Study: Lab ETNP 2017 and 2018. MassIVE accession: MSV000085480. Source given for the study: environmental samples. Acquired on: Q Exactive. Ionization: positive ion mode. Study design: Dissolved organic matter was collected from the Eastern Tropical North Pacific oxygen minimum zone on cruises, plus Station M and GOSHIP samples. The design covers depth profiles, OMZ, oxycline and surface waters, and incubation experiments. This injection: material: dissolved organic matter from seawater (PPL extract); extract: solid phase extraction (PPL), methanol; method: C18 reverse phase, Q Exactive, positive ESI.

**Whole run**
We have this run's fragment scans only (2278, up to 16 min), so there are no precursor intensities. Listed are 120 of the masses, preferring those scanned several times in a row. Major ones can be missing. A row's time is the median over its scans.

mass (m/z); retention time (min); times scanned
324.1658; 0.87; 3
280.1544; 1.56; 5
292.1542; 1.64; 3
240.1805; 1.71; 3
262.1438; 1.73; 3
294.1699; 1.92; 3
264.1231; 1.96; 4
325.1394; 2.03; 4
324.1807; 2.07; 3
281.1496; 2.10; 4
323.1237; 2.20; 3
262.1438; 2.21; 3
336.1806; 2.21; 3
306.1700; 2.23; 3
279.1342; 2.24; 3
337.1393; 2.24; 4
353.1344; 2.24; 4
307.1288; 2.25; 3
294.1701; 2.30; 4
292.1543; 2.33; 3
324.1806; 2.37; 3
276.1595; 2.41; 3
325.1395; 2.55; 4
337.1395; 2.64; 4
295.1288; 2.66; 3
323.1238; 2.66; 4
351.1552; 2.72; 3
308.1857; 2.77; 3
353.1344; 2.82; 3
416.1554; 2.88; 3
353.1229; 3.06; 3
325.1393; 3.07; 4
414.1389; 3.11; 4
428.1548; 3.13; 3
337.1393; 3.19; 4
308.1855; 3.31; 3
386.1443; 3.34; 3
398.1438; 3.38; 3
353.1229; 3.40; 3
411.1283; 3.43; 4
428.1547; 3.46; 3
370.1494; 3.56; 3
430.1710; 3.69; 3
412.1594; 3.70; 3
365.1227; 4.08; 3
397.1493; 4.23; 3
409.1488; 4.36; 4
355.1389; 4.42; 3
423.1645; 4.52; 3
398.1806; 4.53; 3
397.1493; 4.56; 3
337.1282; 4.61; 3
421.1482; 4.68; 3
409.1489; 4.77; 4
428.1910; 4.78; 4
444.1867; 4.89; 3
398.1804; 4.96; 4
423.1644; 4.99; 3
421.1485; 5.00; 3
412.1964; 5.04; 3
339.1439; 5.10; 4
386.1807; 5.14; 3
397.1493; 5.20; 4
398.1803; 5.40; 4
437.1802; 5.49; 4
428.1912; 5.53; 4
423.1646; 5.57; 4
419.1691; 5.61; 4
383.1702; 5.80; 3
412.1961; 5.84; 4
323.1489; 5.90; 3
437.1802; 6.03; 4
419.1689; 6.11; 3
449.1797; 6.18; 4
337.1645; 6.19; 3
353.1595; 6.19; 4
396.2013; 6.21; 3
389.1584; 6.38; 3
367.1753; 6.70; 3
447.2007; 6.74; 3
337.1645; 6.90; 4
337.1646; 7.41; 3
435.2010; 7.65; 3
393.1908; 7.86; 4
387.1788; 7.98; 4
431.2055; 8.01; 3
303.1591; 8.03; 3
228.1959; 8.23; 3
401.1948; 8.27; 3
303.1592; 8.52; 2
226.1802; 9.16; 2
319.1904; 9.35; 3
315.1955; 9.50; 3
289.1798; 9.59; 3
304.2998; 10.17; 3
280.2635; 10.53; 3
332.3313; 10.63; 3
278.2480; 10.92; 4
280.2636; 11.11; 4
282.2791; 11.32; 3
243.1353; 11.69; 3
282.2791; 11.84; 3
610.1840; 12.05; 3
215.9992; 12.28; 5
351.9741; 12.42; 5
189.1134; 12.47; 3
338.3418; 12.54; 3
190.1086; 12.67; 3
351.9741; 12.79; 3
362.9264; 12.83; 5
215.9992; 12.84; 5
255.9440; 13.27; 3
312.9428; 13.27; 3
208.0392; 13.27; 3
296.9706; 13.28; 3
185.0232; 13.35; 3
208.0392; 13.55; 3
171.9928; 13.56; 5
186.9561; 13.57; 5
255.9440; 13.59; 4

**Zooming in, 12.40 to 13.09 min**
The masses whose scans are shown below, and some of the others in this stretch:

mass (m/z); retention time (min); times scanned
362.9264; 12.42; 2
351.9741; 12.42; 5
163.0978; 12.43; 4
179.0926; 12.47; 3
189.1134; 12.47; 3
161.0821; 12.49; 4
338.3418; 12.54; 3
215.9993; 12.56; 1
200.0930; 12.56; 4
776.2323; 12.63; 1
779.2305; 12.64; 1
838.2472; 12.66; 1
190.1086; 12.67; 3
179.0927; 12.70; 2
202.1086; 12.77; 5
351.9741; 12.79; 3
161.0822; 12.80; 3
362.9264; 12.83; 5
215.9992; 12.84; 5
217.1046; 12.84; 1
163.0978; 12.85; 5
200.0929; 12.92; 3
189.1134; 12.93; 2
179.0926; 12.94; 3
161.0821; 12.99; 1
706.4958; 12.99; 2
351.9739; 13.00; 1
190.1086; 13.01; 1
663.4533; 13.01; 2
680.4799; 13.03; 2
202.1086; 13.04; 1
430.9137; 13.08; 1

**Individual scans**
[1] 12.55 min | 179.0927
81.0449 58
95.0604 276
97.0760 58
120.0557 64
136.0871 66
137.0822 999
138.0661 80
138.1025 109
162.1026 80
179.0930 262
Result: The ion is C8H11N4O+. (p = 0.96).
Annotated peaks:
  179.0930: precursor
  138.0661: C6H8N3O+ (loss of C2H3N)
  137.0822: C6H9N4+ (loss of C2H2O)
  136.0871: C7H10N3+ (loss of HNCO)
  120.0557: C6H6N3+ (loss of C2H5NO)
  97.0760: C5H9N2+ (loss of C3H2N2O)
  95.0604: C5H7N2+ (loss of C3H4N2O)
  81.0449: C4H5N2+ (loss of C4H6N2O)

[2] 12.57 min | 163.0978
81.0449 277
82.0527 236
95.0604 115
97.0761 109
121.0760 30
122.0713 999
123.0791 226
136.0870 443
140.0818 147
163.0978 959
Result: The ion is C8H11N4+. (p = 1.00).
Annotated peaks:
  163.0978: precursor
  136.0870: C7H10N3+ (loss of HCN)
  123.0791: C6H9N3+•
  122.0713: C6H8N3+ (loss of C2H3N)
  97.0761: C5H9N2+ (loss of C3H2N2)
  95.0604: C5H7N2+ (loss of C3H4N2)
  81.0449: C4H5N2+ (loss of C4H6N2)

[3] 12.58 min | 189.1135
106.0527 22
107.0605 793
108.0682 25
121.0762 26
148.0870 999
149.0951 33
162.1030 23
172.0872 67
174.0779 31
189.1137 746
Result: The ion is C10H13N4+. (p = 0.99).
Annotated peaks:
  189.1137: precursor
  172.0872: C10H10N3+ (loss of NH3)
  148.0870: C8H10N3+ (loss of C2H3N)
  107.0605: C6H7N2+ (loss of C4H6N2)

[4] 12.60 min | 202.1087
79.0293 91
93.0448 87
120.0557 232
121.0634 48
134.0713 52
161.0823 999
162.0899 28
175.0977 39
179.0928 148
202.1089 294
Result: The ion is C10H12N5+. (p = 0.99).
Annotated peaks:
  202.1089: precursor
  161.0823: C8H9N4+ (loss of C2H3N)
  134.0713: C7H8N3+ (loss of C3H4N2)
  120.0557: C6H6N3+ (loss of C4H6N2)
  93.0448: C5H5N2+
  79.0293: C4H3N2+

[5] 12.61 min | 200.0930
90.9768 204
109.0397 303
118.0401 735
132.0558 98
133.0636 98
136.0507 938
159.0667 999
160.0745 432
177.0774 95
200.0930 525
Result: The ion is C10H10N5+. (p = 0.93).
Annotated peaks:
  200.0930: precursor
  160.0745: C8H8N4+•
  159.0667: C8H7N4+ (loss of C2H3N)
  132.0558: C7H6N3+ (loss of C3H4N2)
  118.0401: C6H4N3+ (loss of C4H6N2)

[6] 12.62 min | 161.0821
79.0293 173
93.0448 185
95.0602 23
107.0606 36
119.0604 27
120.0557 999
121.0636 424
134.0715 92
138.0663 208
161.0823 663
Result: The ion is C8H9N4+. (p = 1.00).
Annotated peaks:
  161.0823: precursor
  134.0715: C7H8N3+ (loss of HCN)
  121.0636: C6H7N3+•
  120.0557: C6H6N3+ (loss of C2H3N)
  93.0448: C5H5N2+ (loss of C3H4N2)
  79.0293: C4H3N2+ (loss of C4H6N2)

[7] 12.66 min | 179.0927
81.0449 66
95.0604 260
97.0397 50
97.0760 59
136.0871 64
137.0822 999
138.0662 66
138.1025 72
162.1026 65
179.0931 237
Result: The ion is C8H11N4O+. (p = 0.96).
Annotated peaks:
  179.0931: precursor
  138.0662: C6H8N3O+ (loss of C2H3N)
  137.0822: C6H9N4+ (loss of C2H2O)
  136.0871: C7H10N3+ (loss of HNCO)
  97.0760: C5H9N2+ (loss of C3H2N2O)
  97.0397: C4H5N2O+ (loss of C4H6N2)
  95.0604: C5H7N2+ (loss of C3H4N2O)
  81.0449: C4H5N2+ (loss of C4H6N2O)

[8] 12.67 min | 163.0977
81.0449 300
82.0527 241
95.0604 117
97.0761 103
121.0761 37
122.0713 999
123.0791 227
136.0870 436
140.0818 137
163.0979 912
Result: The ion is C8H11N4+. (p = 1.00).
Annotated peaks:
  163.0979: precursor
  136.0870: C7H10N3+ (loss of HCN)
  123.0791: C6H9N3+•
  122.0713: C6H8N3+ (loss of C2H3N)
  97.0761: C5H9N2+ (loss of C3H2N2)
  95.0604: C5H7N2+ (loss of C3H4N2)
  81.0449: C4H5N2+ (loss of C4H6N2)

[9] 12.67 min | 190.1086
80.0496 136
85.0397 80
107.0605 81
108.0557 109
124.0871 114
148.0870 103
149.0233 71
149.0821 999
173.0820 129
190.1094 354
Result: The ion is C9H12N5+. (p = 0.99).
Annotated peaks:
  190.1094: precursor
  173.0820: C9H9N4+ (loss of NH3)
  149.0821: C7H9N4+ (loss of C2H3N)
  148.0870: C8H10N3+ (loss of CH2N2)
  124.0871: C6H10N3+ (loss of C3H2N2)
  108.0557: C5H6N3+ (loss of C4H6N2)
  107.0605: C6H7N2+ (loss of C3H5N3)
  80.0496: C5H6N+

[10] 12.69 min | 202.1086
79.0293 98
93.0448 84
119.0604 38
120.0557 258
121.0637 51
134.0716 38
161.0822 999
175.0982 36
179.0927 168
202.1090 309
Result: The ion is C10H12N5+. (p = 1.00).
Annotated peaks:
  202.1090: precursor
  161.0822: C8H9N4+ (loss of C2H3N)
  120.0557: C6H6N3+ (loss of C4H6N2)
  93.0448: C5H5N2+
  79.0293: C4H3N2+

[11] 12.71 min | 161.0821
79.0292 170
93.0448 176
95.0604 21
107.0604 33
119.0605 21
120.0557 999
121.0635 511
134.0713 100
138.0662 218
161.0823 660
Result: The ion is C8H9N4+. (p = 1.00).
Annotated peaks:
  161.0823: precursor
  134.0713: C7H8N3+ (loss of HCN)
  121.0635: C6H7N3+•
  120.0557: C6H6N3+ (loss of C2H3N)
  93.0448: C5H5N2+ (loss of C3H4N2)
  79.0292: C4H3N2+ (loss of C4H6N2)

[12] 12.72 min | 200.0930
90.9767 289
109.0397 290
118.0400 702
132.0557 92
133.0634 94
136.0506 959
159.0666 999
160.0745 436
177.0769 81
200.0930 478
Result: The ion is C10H10N5+. (p = 0.93).
Annotated peaks:
  200.0930: precursor
  160.0745: C8H8N4+•
  159.0666: C8H7N4+ (loss of C2H3N)
  132.0557: C7H6N3+ (loss of C3H4N2)
  118.0400: C6H4N3+ (loss of C4H6N2)

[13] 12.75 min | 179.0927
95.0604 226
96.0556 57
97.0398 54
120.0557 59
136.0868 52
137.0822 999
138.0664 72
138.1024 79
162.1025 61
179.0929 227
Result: The ion is C8H11N4O+. (p = 0.96).
Annotated peaks:
  179.0929: precursor
  138.0664: C6H8N3O+ (loss of C2H3N)
  137.0822: C6H9N4+ (loss of C2H2O)
  136.0868: C7H10N3+ (loss of HNCO)
  120.0557: C6H6N3+ (loss of C2H5NO)
  97.0398: C4H5N2O+ (loss of C4H6N2)
  96.0556: C4H6N3+ (loss of C4H5NO)
  95.0604: C5H7N2+ (loss of C3H4N2O)

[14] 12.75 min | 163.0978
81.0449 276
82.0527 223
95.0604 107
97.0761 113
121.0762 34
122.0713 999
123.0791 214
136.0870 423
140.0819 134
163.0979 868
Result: The ion is C8H11N4+. (p = 1.00).
Annotated peaks:
  163.0979: precursor
  136.0870: C7H10N3+ (loss of HCN)
  123.0791: C6H9N3+•
  122.0713: C6H8N3+ (loss of C2H3N)
  97.0761: C5H9N2+ (loss of C3H2N2)
  95.0604: C5H7N2+ (loss of C3H4N2)
  81.0449: C4H5N2+ (loss of C4H6N2)

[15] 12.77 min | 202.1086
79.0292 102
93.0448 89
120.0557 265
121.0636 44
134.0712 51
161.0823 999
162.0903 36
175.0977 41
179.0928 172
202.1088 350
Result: The ion is C10H12N5+. (p = 0.99).
Annotated peaks:
  202.1088: precursor
  175.0977: C9H11N4+ (loss of HCN)
  161.0823: C8H9N4+ (loss of C2H3N)
  134.0712: C7H8N3+ (loss of C3H4N2)
  120.0557: C6H6N3+ (loss of C4H6N2)
  93.0448: C5H5N2+
  79.0292: C4H3N2+

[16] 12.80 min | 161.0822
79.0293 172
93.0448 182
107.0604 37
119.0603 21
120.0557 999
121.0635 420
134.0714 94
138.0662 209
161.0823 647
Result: The ion is C8H9N4+. (p = 1.00).
Annotated peaks:
  161.0823: precursor
  134.0714: C7H8N3+ (loss of HCN)
  121.0635: C6H7N3+•
  120.0557: C6H6N3+ (loss of C2H3N)
  93.0448: C5H5N2+ (loss of C3H4N2)
  79.0293: C4H3N2+ (loss of C4H6N2)

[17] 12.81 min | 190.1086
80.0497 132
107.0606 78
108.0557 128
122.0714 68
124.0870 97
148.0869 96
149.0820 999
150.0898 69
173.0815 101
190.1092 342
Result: The ion is C9H12N5+. (p = 0.99).
Annotated peaks:
  190.1092: precursor
  173.0815: C9H9N4+ (loss of NH3)
  149.0820: C7H9N4+ (loss of C2H3N)
  148.0869: C8H10N3+ (loss of CH2N2)
  124.0870: C6H10N3+ (loss of C3H2N2)
  122.0714: C6H8N3+ (loss of C3H4N2)
  108.0557: C5H6N3+ (loss of C4H6N2)
  107.0606: C6H7N2+ (loss of C3H5N3)
  80.0497: C5H6N+

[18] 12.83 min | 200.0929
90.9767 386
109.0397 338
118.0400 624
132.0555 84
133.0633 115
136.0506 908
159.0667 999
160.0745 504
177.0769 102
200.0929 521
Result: The ion is C10H10N5+. (p = 0.93).
Annotated peaks:
  200.0929: precursor
  160.0745: C8H8N4+•
  159.0667: C8H7N4+ (loss of C2H3N)
  133.0633: C7H7N3+•
  132.0555: C7H6N3+ (loss of C3H4N2)
  118.0400: C6H4N3+ (loss of C4H6N2)

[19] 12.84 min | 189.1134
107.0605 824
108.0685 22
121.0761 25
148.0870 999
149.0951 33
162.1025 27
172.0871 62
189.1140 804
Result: The ion is C10H13N4+. (p = 0.99).
Annotated peaks:
  189.1140: precursor
  172.0871: C10H10N3+ (loss of NH3)
  148.0870: C8H10N3+ (loss of C2H3N)
  107.0605: C6H7N2+ (loss of C4H6N2)

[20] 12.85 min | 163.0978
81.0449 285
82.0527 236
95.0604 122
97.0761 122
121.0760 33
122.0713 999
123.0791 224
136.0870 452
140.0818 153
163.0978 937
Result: The ion is C8H11N4+. (p = 1.00).
Annotated peaks:
  163.0978: precursor
  136.0870: C7H10N3+ (loss of HCN)
  123.0791: C6H9N3+•
  122.0713: C6H8N3+ (loss of C2H3N)
  97.0761: C5H9N2+ (loss of C3H2N2)
  95.0604: C5H7N2+ (loss of C3H4N2)
  81.0449: C4H5N2+ (loss of C4H6N2)

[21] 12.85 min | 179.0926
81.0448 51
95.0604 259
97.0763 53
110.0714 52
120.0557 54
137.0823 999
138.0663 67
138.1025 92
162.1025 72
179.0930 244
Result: The ion is C8H11N4O+. (p = 0.96).
Annotated peaks:
  179.0930: precursor
  138.0663: C6H8N3O+ (loss of C2H3N)
  137.0823: C6H9N4+ (loss of C2H2O)
  120.0557: C6H6N3+ (loss of C2H5NO)
  110.0714: C5H8N3+ (loss of C3H3NO)
  97.0763: C5H9N2+ (loss of C3H2N2O)
  95.0604: C5H7N2+ (loss of C3H4N2O)
  81.0448: C4H5N2+ (loss of C4H6N2O)

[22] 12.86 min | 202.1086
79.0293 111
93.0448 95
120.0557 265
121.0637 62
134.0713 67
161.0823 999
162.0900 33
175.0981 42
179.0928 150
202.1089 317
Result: The ion is C10H12N5+. (p = 0.99).
Annotated peaks:
  202.1089: precursor
  175.0981: C9H11N4+ (loss of HCN)
  161.0823: C8H9N4+ (loss of C2H3N)
  134.0713: C7H8N3+ (loss of C3H4N2)
  120.0557: C6H6N3+ (loss of C4H6N2)
  93.0448: C5H5N2+
  79.0293: C4H3N2+

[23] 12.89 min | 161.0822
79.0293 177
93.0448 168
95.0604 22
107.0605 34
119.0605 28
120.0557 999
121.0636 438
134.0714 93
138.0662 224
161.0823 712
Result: The ion is C8H9N4+. (p = 1.00).
Annotated peaks:
  161.0823: precursor
  134.0714: C7H8N3+ (loss of HCN)
  121.0636: C6H7N3+•
  120.0557: C6H6N3+ (loss of C2H3N)
  93.0448: C5H5N2+ (loss of C3H4N2)
  79.0293: C4H3N2+ (loss of C4H6N2)

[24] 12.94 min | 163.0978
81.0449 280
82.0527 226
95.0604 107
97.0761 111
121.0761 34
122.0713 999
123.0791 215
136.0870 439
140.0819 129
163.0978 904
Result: The ion is C8H11N4+. (p = 1.00).
Annotated peaks:
  163.0978: precursor
  136.0870: C7H10N3+ (loss of HCN)
  123.0791: C6H9N3+•
  122.0713: C6H8N3+ (loss of C2H3N)
  97.0761: C5H9N2+ (loss of C3H2N2)
  95.0604: C5H7N2+ (loss of C3H4N2)
  81.0449: C4H5N2+ (loss of C4H6N2)

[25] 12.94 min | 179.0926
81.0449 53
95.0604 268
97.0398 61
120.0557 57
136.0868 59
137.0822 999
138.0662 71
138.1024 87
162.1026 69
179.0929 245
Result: The ion is C8H11N4O+. (p = 0.96).
Annotated peaks:
  179.0929: precursor
  138.0662: C6H8N3O+ (loss of C2H3N)
  137.0822: C6H9N4+ (loss of C2H2O)
  136.0868: C7H10N3+ (loss of HNCO)
  120.0557: C6H6N3+ (loss of C2H5NO)
  97.0398: C4H5N2O+ (loss of C4H6N2)
  95.0604: C5H7N2+ (loss of C3H4N2O)
  81.0449: C4H5N2+ (loss of C4H6N2O)

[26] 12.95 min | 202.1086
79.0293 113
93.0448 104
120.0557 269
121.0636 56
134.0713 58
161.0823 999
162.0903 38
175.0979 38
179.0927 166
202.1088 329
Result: The ion is C10H12N5+. (p = 0.99).
Annotated peaks:
  202.1088: precursor
  161.0823: C8H9N4+ (loss of C2H3N)
  134.0713: C7H8N3+ (loss of C3H4N2)
  120.0557: C6H6N3+ (loss of C4H6N2)
  93.0448: C5H5N2+
  79.0293: C4H3N2+

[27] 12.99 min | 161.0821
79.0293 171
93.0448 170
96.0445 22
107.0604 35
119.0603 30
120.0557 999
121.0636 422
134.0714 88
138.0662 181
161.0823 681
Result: The ion is C8H9N4+. (p = 1.00).
Annotated peaks:
  161.0823: precursor
  134.0714: C7H8N3+ (loss of HCN)
  121.0636: C6H7N3+•
  120.0557: C6H6N3+ (loss of C2H3N)
  93.0448: C5H5N2+ (loss of C3H4N2)
  79.0293: C4H3N2+ (loss of C4H6N2)

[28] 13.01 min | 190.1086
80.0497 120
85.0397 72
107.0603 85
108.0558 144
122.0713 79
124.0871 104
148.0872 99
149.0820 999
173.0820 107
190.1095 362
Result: The ion is C9H12N5+. (p = 0.99).
Annotated peaks:
  190.1095: precursor
  173.0820: C9H9N4+ (loss of NH3)
  149.0820: C7H9N4+ (loss of C2H3N)
  148.0872: C8H10N3+ (loss of CH2N2)
  124.0871: C6H10N3+ (loss of C3H2N2)
  122.0713: C6H8N3+ (loss of C3H4N2)
  108.0558: C5H6N3+ (loss of C4H6N2)
  107.0603: C6H7N2+ (loss of C3H5N3)
  80.0497: C5H6N+

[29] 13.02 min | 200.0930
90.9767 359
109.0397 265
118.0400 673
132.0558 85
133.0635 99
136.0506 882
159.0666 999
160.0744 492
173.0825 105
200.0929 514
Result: The ion is C10H10N5+. (p = 0.93).
Annotated peaks:
  200.0929: precursor
  173.0825: C9H9N4+ (loss of HCN)
  160.0744: C8H8N4+•
  159.0666: C8H7N4+ (loss of C2H3N)
  132.0558: C7H6N3+ (loss of C3H4N2)
  118.0400: C6H4N3+ (loss of C4H6N2)

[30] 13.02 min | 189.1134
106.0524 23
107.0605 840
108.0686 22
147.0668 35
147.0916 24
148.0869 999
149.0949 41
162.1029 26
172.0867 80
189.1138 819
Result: The ion is C10H13N4+. (p = 0.99).
Annotated peaks:
  189.1138: precursor
  172.0867: C10H10N3+ (loss of NH3)
  148.0869: C8H10N3+ (loss of C2H3N)
  107.0605: C6H7N2+ (loss of C4H6N2)

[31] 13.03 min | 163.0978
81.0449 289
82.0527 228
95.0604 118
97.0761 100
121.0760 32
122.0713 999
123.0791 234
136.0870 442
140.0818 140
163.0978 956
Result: The ion is C8H11N4+. (p = 1.00).
Annotated peaks:
  163.0978: precursor
  136.0870: C7H10N3+ (loss of HCN)
  123.0791: C6H9N3+•
  122.0713: C6H8N3+ (loss of C2H3N)
  97.0761: C5H9N2+ (loss of C3H2N2)
  95.0604: C5H7N2+ (loss of C3H4N2)
  81.0449: C4H5N2+ (loss of C4H6N2)

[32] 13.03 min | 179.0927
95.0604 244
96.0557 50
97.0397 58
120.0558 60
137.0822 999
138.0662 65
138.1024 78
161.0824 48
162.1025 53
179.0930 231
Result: The ion is C8H11N4O+. (p = 1.00).
Annotated peaks:
  179.0930: precursor
  161.0824: C8H9N4+ (loss of H2O)
  138.0662: C6H8N3O+ (loss of C2H3N)
  137.0822: C6H9N4+ (loss of C2H2O)
  120.0558: C6H6N3+ (loss of C2H5NO)
  97.0397: C4H5N2O+ (loss of C4H6N2)
  96.0557: C4H6N3+ (loss of C4H5NO)
  95.0604: C5H7N2+ (loss of C3H4N2O)

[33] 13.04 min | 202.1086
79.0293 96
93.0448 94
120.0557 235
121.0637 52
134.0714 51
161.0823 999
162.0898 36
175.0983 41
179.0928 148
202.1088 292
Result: The ion is C10H12N5+. (p = 0.99).
Annotated peaks:
  202.1088: precursor
  175.0983: C9H11N4+ (loss of HCN)
  161.0823: C8H9N4+ (loss of C2H3N)
  134.0714: C7H8N3+ (loss of C3H4N2)
  120.0557: C6H6N3+ (loss of C4H6N2)
  93.0448: C5H5N2+
  79.0293: C4H3N2+

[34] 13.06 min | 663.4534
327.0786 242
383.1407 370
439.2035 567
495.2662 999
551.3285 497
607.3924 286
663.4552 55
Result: Tris(2,4-di-tert-butylphenyl)phosphate, C42H63O4P, [M+H]+, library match (level 2). SMILES CC(C)(C)c1ccc(OP(=O)(Oc2ccc(C(C)(C)C)cc2C(C)(C)C)Oc2ccc(C(C)(C)C)cc2C(C)(C)C)c(C(C)(C)C)c1.
Annotated peaks:
  663.4552: precursor
  607.3924: C38H56O4P+ (loss of C4H8)
  551.3285: C34H48O4P+
  495.2662: C30H40O4P+
  439.2035: C26H32O4P+
  383.1407: C22H24O4P+

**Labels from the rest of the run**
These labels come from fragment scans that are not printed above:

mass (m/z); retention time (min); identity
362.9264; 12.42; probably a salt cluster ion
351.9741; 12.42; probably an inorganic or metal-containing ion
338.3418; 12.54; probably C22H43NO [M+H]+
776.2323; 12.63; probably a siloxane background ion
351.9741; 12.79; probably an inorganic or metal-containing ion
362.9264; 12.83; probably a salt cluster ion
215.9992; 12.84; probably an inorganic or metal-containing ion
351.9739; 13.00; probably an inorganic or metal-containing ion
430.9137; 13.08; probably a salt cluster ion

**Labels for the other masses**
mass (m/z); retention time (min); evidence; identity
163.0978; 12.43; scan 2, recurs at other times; C8H11N4+ (perhaps background, or a peak's tail)
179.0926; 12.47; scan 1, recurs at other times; C8H11N4O+ (perhaps background, or a peak's tail)
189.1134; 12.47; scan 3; C10H13N4+
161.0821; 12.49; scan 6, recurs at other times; C8H9N4+ (perhaps background, or a peak's tail)
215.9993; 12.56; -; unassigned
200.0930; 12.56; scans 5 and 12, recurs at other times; C10H10N5+ (perhaps background, or a peak's tail)
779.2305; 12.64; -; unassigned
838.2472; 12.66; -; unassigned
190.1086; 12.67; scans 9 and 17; C9H12N5+
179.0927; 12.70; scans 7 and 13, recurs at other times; C8H11N4O+ (perhaps background, or a peak's tail)
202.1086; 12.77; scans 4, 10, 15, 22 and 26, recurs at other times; C10H12N5+ (perhaps background, or a peak's tail)
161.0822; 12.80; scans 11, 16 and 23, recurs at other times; C8H9N4+ (perhaps background, or a peak's tail)
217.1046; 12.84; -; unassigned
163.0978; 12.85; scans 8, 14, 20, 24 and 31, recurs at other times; C8H11N4+ (perhaps background, or a peak's tail)
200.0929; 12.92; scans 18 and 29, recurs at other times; C10H10N5+ (perhaps background, or a peak's tail)
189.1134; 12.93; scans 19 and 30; C10H13N4+
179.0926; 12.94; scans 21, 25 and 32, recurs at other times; C8H11N4O+ (perhaps background, or a peak's tail)
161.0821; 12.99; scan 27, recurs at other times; C8H9N4+ (perhaps background, or a peak's tail)
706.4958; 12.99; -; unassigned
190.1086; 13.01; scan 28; C9H12N5+
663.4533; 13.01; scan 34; putatively Tris(2,4-di-tert-butylphenyl)phosphate, C42H63O4P [M+H]+, usually a lab contaminant
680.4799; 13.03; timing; probably [M+NH4]+ of the molecule that gives 663.4533 (putatively Tris(2,4-di-tert-butylphenyl)phosphate), usually a lab contaminant
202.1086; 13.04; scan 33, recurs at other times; C10H12N5+ (perhaps background, or a peak's tail)

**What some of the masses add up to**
- At 13.01 min, 2 masses probably come from one molecule, putatively Tris(2,4-di-tert-butylphenyl)phosphate (C42H63O4P), usually a lab contaminant: 663.4533 [M+H]+ and 680.4799 [M+NH4]+.